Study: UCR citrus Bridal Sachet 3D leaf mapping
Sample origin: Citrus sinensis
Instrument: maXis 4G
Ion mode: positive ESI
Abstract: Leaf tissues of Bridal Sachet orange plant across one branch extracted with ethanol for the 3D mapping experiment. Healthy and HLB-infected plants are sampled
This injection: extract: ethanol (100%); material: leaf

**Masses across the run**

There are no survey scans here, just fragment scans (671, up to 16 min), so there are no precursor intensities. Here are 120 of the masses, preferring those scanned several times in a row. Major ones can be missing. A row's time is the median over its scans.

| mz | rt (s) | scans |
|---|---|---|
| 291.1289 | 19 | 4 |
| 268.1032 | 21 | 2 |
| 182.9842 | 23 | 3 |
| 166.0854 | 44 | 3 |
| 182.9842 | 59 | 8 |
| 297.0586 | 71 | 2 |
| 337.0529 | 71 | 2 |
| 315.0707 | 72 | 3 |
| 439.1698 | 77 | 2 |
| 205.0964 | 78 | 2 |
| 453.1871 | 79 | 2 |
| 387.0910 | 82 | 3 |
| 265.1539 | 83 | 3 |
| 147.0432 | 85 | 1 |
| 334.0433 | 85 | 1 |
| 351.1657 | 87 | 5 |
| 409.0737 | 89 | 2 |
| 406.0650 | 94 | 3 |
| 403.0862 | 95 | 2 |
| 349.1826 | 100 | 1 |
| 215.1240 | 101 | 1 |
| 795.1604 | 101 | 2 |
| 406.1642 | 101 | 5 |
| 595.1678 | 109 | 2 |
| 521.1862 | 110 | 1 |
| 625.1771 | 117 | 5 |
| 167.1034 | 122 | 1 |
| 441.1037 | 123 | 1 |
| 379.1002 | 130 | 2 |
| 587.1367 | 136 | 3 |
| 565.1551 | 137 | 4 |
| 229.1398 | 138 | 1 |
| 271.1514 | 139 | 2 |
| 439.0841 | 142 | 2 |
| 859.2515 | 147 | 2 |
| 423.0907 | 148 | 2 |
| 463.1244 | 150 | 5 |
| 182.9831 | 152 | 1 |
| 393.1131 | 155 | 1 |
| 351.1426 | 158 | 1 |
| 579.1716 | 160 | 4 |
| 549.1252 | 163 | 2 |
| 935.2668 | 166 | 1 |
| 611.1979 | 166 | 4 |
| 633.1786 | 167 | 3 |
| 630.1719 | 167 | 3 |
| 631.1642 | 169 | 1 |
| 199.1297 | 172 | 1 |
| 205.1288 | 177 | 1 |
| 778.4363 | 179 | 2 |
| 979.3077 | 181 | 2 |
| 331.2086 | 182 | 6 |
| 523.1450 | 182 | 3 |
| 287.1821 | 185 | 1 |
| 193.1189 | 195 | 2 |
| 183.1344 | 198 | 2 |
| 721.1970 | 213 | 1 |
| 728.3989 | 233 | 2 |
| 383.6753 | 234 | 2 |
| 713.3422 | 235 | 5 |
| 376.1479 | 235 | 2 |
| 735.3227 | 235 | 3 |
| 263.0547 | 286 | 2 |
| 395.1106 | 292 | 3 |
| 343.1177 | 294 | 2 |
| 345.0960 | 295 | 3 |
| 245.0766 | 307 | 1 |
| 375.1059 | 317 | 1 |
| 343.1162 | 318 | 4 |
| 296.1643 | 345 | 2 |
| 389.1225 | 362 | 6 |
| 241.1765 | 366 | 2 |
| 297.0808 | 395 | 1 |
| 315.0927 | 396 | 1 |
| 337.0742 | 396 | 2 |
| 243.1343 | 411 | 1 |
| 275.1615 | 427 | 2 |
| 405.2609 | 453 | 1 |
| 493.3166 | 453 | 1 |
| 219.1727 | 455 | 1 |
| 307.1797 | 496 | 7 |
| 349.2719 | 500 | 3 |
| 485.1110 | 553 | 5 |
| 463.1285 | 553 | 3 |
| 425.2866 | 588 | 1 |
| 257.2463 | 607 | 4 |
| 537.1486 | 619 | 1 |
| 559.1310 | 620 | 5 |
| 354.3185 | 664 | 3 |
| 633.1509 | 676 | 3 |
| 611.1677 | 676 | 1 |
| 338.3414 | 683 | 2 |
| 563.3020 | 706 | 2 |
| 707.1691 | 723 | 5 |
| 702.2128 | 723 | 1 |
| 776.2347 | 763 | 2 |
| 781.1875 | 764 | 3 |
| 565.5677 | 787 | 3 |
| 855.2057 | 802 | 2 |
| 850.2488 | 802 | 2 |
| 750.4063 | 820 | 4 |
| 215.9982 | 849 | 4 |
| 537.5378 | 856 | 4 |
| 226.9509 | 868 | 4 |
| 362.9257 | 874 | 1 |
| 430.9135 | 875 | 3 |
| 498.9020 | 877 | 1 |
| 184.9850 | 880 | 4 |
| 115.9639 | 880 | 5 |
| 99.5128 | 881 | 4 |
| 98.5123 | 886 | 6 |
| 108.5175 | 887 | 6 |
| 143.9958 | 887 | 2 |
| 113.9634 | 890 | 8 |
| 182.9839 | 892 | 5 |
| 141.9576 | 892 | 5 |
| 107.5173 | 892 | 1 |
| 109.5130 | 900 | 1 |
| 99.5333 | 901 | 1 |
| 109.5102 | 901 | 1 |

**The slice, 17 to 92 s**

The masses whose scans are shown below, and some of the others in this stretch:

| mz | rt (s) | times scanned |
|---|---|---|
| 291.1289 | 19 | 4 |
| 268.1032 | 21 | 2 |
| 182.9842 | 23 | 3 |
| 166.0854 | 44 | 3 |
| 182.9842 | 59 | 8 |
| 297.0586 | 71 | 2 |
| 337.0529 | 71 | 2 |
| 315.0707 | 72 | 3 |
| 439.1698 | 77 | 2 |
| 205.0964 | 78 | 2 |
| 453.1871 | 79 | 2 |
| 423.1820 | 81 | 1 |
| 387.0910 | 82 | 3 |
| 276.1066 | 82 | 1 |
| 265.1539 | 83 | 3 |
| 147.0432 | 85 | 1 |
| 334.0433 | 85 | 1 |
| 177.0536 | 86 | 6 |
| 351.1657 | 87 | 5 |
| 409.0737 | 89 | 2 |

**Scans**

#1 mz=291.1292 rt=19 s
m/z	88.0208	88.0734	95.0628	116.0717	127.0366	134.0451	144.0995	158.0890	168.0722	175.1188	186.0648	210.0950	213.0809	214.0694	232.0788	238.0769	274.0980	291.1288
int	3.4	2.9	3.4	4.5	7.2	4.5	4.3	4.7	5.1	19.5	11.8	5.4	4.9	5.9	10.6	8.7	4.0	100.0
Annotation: Neutral losses: C6H6 to 213.0809. Fragments: 214.0694 C9H12NO5+, 213.0809 C4H13N4O6+, 175.1188 C6H15N4O2+. Likely formula C10H18N4O6 ([M+H]+, ion C10H19N4O6+). Estimated probability 0.89. Class: Carboxylic acids and derivatives.

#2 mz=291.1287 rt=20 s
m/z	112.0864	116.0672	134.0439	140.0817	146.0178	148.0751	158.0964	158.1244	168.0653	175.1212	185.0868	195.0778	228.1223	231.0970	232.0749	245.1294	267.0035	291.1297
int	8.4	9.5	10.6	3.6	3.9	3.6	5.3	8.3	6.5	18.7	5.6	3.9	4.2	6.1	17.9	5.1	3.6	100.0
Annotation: Assigned product ions: 231.0970 C9H15N2O5+, 168.0653 C8H10NO3+, 146.0178 C3H4N3O4+, 140.0817 C6H10N3O+, 134.0439 C4H8NO4+, 112.0864 C5H10N3+. Best ion formula, uncertain: C10H19N4O6+. Estimated probability 0.55.

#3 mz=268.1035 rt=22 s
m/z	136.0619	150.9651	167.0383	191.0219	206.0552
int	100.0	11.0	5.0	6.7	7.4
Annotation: Neutral losses: C5H8O4 to 136.0619. Assigned ions: 206.0552 C9H8N3O3+, 136.0619 C5H6N5+. Best ion formula, uncertain: C10H14N5O4+. Estimated probability 0.73.
Structure candidates for C10H13N5O4 [M+H]+, most likely first:
2-(6-aminopurin-9-yl)-5-methoxyoxolane-3,4-diol, COC1OC(n2cnc3c(N)ncnc32)C(O)C1O: 14%
Adenosine, Nc1ncnc2c1ncn2C1OC(CO)C(O)C1O: 4%
2-(hydroxymethyl)-5-(2-imino-1H-purin-9-yl)oxolane-3,4-diol, N=c1nc2c(c[nH]1)ncn2C1OC(CO)C(O)C1O: 4%
none of these: 78%

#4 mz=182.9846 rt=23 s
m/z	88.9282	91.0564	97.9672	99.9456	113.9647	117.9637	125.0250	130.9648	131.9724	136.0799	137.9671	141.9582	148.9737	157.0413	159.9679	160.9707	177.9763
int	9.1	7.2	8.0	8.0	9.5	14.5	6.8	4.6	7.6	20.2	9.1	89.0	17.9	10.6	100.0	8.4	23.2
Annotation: Reads as inorganic or metal-containing ion. Estimated probability 0.80.

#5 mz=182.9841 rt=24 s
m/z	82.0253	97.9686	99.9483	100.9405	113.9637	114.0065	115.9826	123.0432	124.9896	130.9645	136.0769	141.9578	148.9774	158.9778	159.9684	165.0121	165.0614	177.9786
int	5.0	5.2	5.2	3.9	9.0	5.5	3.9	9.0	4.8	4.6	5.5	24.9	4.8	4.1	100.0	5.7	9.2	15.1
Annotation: Reads as inorganic or metal-containing ion. Estimated probability 0.80.

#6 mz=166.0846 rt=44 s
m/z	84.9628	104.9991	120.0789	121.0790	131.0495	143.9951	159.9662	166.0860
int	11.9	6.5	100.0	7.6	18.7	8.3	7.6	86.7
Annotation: Neutral losses: CH2O2 to 120.0789. [M+H]+ of C9H11NO2, probably Phenylalanine, NC(Cc1ccccc1)C(=O)O. This scan alone may not settle the call. Estimated probability 0.80.
Structure candidates for C9H11NO2 [M+H]+, most likely first:
Phenylalanine, NC(Cc1ccccc1)C(=O)O: 80%
none of these: 20%

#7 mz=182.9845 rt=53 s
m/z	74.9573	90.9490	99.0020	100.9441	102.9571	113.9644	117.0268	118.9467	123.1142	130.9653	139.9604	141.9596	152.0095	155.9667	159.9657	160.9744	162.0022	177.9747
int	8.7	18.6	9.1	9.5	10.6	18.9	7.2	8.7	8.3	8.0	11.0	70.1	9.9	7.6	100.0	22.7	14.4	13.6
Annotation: Reads as inorganic or metal-containing ion. Estimated probability 0.80.

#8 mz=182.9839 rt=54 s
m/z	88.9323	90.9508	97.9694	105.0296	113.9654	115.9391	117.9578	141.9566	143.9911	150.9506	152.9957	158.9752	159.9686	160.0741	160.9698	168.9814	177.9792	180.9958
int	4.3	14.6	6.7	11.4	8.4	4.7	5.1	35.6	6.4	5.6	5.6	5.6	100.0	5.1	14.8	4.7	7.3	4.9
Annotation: Reads as inorganic or metal-containing ion. Estimated probability 0.80.

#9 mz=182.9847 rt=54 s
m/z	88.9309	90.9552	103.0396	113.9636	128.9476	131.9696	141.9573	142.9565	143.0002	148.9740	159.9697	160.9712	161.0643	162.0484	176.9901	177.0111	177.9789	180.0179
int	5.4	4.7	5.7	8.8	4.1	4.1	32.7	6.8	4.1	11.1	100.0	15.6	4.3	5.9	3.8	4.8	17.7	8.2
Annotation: Reads as inorganic or metal-containing ion. Estimated probability 0.80.

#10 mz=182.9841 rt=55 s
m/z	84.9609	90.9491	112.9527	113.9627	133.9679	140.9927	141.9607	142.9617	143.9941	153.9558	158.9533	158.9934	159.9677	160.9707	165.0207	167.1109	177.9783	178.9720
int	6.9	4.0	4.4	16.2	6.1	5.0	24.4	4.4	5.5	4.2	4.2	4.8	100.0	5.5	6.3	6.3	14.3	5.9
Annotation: Reads as inorganic or metal-containing ion. Estimated probability 0.80.

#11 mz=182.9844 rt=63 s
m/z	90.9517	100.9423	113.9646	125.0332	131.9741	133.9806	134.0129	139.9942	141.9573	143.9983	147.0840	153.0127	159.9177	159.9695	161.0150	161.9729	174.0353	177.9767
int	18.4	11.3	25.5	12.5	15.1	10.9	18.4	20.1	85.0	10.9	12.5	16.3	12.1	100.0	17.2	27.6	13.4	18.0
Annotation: Reads as inorganic or metal-containing ion. This scan alone may not settle the call. Estimated probability 0.78.

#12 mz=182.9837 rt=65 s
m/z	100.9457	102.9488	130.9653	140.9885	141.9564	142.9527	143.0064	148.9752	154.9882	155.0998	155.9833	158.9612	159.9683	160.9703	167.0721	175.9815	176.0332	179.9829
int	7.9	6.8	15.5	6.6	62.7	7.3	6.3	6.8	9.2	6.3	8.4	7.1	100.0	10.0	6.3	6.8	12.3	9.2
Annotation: Reads as inorganic or metal-containing ion. This scan alone may not settle the call. Estimated probability 0.78.

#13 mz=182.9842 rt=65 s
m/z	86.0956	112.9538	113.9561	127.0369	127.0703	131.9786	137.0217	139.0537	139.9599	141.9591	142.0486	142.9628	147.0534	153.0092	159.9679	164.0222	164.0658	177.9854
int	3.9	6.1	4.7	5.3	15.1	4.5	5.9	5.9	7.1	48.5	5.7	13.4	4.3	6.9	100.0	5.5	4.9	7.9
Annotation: Reads as inorganic or metal-containing ion. Estimated probability 0.80.

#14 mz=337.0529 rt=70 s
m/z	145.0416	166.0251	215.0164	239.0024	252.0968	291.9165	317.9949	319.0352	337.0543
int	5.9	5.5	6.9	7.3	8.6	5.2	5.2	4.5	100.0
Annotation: Ion formula C13H14NaO9+; adduct and structure open. This ion alone may not settle the call.

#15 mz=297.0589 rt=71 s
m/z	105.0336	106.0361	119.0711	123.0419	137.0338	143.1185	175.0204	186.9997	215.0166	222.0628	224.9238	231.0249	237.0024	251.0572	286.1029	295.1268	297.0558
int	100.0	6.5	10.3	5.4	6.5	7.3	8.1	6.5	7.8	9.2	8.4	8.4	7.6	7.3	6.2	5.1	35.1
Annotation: Likely formula C13H12O8 ([M+H]+, ion C13H13O8+). This scan alone may not settle the call. Estimated probability 0.72.
Structure candidates for C13H12O8 [M+H]+, most likely first:
2-(2-benzoyloxy-2-oxoethyl)-2-hydroxybutanedioic acid, O=C(O)CC(O)(CC(=O)OC(=O)c1ccccc1)C(=O)O: 8%
2-benzoyloxypropane-1,2,3-tricarboxylic acid, O=C(O)CC(CC(=O)O)(OC(=O)c1ccccc1)C(=O)O: 5%
none of these: 87%

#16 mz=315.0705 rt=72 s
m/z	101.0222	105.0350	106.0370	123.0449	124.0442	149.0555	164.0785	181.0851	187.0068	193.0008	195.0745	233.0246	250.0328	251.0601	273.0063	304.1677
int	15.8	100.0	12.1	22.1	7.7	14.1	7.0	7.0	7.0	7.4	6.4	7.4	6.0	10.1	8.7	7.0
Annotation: Ion formula C13H15O9+; adduct and structure open. This ion alone may not settle the call.

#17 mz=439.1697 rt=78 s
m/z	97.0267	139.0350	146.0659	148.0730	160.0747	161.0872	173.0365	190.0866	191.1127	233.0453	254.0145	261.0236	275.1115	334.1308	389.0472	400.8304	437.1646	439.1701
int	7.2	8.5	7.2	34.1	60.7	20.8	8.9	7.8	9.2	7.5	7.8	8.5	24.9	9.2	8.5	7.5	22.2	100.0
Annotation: Likely formula C20H26N2O9 ([M+H]+, ion C20H27N2O9+). This scan alone may not settle the call. Estimated probability 0.93.
Structure candidates for C20H26N2O9 [M+H]+, most likely first:
CNCCc1c[nH]c2ccc(OC3OC(COC(=O)CC(=O)O)C(O)C(O)C3O)cc12 (in silico): 16%
none of these: 84%

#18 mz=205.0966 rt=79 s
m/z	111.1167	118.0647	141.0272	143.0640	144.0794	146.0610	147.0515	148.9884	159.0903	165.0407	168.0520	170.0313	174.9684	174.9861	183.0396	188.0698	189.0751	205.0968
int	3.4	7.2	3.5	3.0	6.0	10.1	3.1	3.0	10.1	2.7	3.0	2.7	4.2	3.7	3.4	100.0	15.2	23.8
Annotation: Neutral losses: NH3 to 188.0698, CH2O2 to 159.0903. [M+H]+ of C11H12N2O2, probably Tryptophan, NC(Cc1c[nH]c2ccccc12)C(=O)O. This scan alone may not settle the call. Estimated probability 0.79.
Structure candidates for C11H12N2O2 [M+H]+, most likely first:
Tryptophan, NC(Cc1c[nH]c2ccccc12)C(=O)O: 79%
none of these: 21%

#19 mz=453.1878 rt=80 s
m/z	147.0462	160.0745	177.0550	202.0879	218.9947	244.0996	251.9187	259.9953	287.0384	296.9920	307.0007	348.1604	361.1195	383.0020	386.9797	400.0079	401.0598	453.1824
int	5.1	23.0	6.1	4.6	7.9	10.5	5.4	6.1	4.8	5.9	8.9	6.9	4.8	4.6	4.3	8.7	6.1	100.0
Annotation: Ion formula C21H29N2O9+; adduct and structure open. This scan alone may not settle the call.

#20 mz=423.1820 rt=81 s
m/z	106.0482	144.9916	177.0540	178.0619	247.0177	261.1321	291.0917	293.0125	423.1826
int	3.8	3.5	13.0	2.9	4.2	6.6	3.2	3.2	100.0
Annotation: Likely formula C16H32O11 ([M+Na]+, ion C16H32NaO11+). This ion alone may not settle the call. Estimated probability 0.92.

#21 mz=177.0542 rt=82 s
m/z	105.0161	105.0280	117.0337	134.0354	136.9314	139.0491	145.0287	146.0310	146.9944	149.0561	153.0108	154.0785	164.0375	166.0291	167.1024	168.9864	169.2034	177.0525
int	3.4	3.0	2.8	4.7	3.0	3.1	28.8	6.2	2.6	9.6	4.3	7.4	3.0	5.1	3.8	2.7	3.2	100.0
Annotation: Neutral losses: CH4O to 145.0287. Fragments: 145.0287 C9H5O2+, 117.0337 C8H5O+. Likely formula C10H8O3 ([M+H]+, ion C10H9O3+).

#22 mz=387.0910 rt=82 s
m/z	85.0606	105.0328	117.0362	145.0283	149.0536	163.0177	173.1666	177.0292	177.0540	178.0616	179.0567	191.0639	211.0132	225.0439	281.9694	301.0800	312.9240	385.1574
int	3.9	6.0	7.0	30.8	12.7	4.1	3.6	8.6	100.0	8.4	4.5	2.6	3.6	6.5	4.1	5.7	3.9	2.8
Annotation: Likely formula C16H18O11 ([M+H]+, ion C16H19O11+). This scan alone may not settle the call. Estimated probability 0.92.
Structure candidates for C16H18O11 [M+H]+, most likely first:
O-Feruloylgalactaric acid, COc1cc(C=CC(=O)OC(C(=O)O)C(O)C(O)C(O)C(=O)O)ccc1O: 26%
none of these: 74%

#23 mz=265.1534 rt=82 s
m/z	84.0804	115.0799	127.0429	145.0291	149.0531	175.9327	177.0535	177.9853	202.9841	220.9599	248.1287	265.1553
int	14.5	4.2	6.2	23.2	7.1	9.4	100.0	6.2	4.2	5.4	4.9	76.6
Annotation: Fragments: 248.1287 C14H18NO3+, 177.0535 C10H9O3+, 145.0291 C9H5O2+, 84.0804 C5H10N+. Tentatively Feruloylputrescine, COc1cc(C=CC(=O)NCCCCN)ccc1O (C14H20N2O3, [M+H]+). Estimated probability 0.55.
Structure candidates for C14H20N2O3 [M+H]+, most likely first:
Feruloylputrescine, COc1cc(C=CC(=O)NCCCCN)ccc1O: 55%
none of these: 45%

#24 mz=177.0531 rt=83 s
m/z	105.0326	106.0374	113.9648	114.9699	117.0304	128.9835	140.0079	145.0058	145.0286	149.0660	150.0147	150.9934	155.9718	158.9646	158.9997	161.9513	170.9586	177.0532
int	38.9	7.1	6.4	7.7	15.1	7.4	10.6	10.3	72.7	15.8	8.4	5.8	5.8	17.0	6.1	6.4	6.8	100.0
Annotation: Likely formula C10H8O3 ([M+H]+, ion C10H9O3+). This scan alone may not settle the call. Estimated probability 0.83.
Structure candidates for C10H8O3 [M+H]+, most likely first:
2-methoxy-1-benzofuran-5-carbaldehyde, COc1cc2cc(C=O)ccc2o1: 7%
3-methylperoxyinden-1-one, COOC1=CC(=O)c2ccccc21: 5%
none of these: 88%

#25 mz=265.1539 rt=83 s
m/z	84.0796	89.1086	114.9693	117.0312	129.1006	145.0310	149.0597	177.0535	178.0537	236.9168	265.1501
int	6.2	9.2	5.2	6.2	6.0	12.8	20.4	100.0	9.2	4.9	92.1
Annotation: Ranked ion formulas (unconfirmed): C14H21N2O3+ 0.36. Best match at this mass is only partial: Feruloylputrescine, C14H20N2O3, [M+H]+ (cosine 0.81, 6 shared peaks).

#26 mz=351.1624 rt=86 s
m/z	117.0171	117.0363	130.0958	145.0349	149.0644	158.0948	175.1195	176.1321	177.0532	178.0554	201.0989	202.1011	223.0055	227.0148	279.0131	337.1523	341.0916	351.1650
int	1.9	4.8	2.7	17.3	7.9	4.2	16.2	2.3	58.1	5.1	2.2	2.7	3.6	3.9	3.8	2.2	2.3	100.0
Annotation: Likely formula C16H22N4O5 ([M+H]+, ion C16H23N4O5+). This scan alone may not settle the call. Estimated probability 0.77.
Structure candidates for C16H22N4O5 [M+H]+, most likely first:
COc1cc(C=CC(=O)NC(CCCNC(=N)N)C(=O)O)ccc1O (in silico): 8%
COc1ccc(C=CC(=O)NC(CCCN=C(N)N)C(=O)O)cc1O: 4%
COC(=Cc1ccc(O)cc1)C(=O)NC(=N)NCCCC(N)C(=O)O: 3%
COc1cc(C=CC(=O)OC(=O)C(N)CCCN=C(N)N)ccc1O: 3%
none of these: 82%

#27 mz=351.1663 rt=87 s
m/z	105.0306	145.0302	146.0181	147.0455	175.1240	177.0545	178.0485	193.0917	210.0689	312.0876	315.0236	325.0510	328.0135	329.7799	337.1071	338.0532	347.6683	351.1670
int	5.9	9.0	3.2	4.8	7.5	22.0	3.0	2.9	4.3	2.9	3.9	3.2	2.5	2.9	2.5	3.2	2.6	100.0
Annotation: Fragment formulas: 177.0545 C10H9O3+, 175.1240 C11H15N2+. Best ion formula, uncertain: C16H23N4O5+.

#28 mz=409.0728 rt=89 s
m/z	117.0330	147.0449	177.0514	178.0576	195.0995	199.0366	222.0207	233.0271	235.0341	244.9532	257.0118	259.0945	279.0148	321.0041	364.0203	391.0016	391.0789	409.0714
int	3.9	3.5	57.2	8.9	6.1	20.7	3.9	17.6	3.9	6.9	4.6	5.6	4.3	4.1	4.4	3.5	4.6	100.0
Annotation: [M+Na]+ of C16H18O11, probably O-Feruloylgalactaric acid, COc1cc(C=CC(=O)OC(C(=O)O)C(O)C(O)C(O)C(=O)O)ccc1O. This scan alone may not settle the call. Estimated probability 0.80.
Structure candidates for C16H18O11 [M+Na]+, most likely first:
O-Feruloylgalactaric acid, COc1cc(C=CC(=O)OC(C(=O)O)C(O)C(O)C(O)C(=O)O)ccc1O: 80%
none of these: 20%

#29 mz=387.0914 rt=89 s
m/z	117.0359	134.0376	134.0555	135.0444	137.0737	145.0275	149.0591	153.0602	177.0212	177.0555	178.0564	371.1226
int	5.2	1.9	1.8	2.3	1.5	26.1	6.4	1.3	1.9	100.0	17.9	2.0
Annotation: Peaks explained: 177.0555 C10H9O3+, 145.0275 C9H5O2+. Tentatively O-Feruloylgalactaric acid, COc1cc(C=CC(=O)OC(C(=O)O)C(O)C(O)C(O)C(=O)O)ccc1O (C16H18O11, [M+H]+). Estimated probability 0.50.
Structure candidates for C16H18O11 [M+H]+, most likely first:
O-Feruloylgalactaric acid, COc1cc(C=CC(=O)OC(C(=O)O)C(O)C(O)C(O)C(=O)O)ccc1O: 50%
none of these: 50%

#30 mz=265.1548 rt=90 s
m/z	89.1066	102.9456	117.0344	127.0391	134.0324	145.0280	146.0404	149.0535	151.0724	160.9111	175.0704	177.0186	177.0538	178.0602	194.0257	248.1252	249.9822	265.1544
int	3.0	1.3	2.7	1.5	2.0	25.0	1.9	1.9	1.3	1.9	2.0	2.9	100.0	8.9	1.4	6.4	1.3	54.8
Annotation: C14H20N2O3, seen as [M+H]+; assigned to Feruloylputrescine, COc1cc(C=CC(=O)NCCCCN)ccc1O. Estimated probability 0.98.
Structure candidates for C14H20N2O3 [M+H]+, most likely first:
Feruloylputrescine, COc1cc(C=CC(=O)NCCCCN)ccc1O: 98%
none of these: 2%

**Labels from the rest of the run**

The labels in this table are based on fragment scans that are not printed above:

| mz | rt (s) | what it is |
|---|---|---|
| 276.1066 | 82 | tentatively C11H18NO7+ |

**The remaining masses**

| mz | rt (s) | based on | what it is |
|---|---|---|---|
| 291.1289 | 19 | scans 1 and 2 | probably C10H18N4O6 [M+H]+ |
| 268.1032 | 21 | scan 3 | tentatively C10H14N5O4+ |
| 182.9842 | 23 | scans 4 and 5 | probably an inorganic or metal-containing ion |
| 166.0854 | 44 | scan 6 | likely Phenylalanine, C9H11NO2 [M+H]+ |
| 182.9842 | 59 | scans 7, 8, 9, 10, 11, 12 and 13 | probably an inorganic or metal-containing ion |
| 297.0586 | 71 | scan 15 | probably C13H12O8 [M+H]+ |
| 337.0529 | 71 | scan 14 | probably C13H14NaO9+ |
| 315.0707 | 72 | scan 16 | probably C13H15O9+ |
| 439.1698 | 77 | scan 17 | probably C20H26N2O9 [M+H]+ |
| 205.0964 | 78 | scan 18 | likely Tryptophan, C11H12N2O2 [M+H]+ |
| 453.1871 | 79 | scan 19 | probably C21H29N2O9+ |
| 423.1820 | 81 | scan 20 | probably C16H32O11 [M+Na]+ |
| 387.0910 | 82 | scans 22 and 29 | tentatively O-Feruloylgalactaric acid, C16H18O11 [M+H]+ |
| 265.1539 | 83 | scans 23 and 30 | Feruloylputrescine, C14H20N2O3 [M+H]+ |
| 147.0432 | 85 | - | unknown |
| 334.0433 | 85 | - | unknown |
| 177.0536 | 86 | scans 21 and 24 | probably C10H8O3 [M+H]+ |
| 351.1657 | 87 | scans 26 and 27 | probably C16H22N4O5 [M+H]+ |
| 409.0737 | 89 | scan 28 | likely O-Feruloylgalactaric acid, C16H18O11 [M+Na]+ |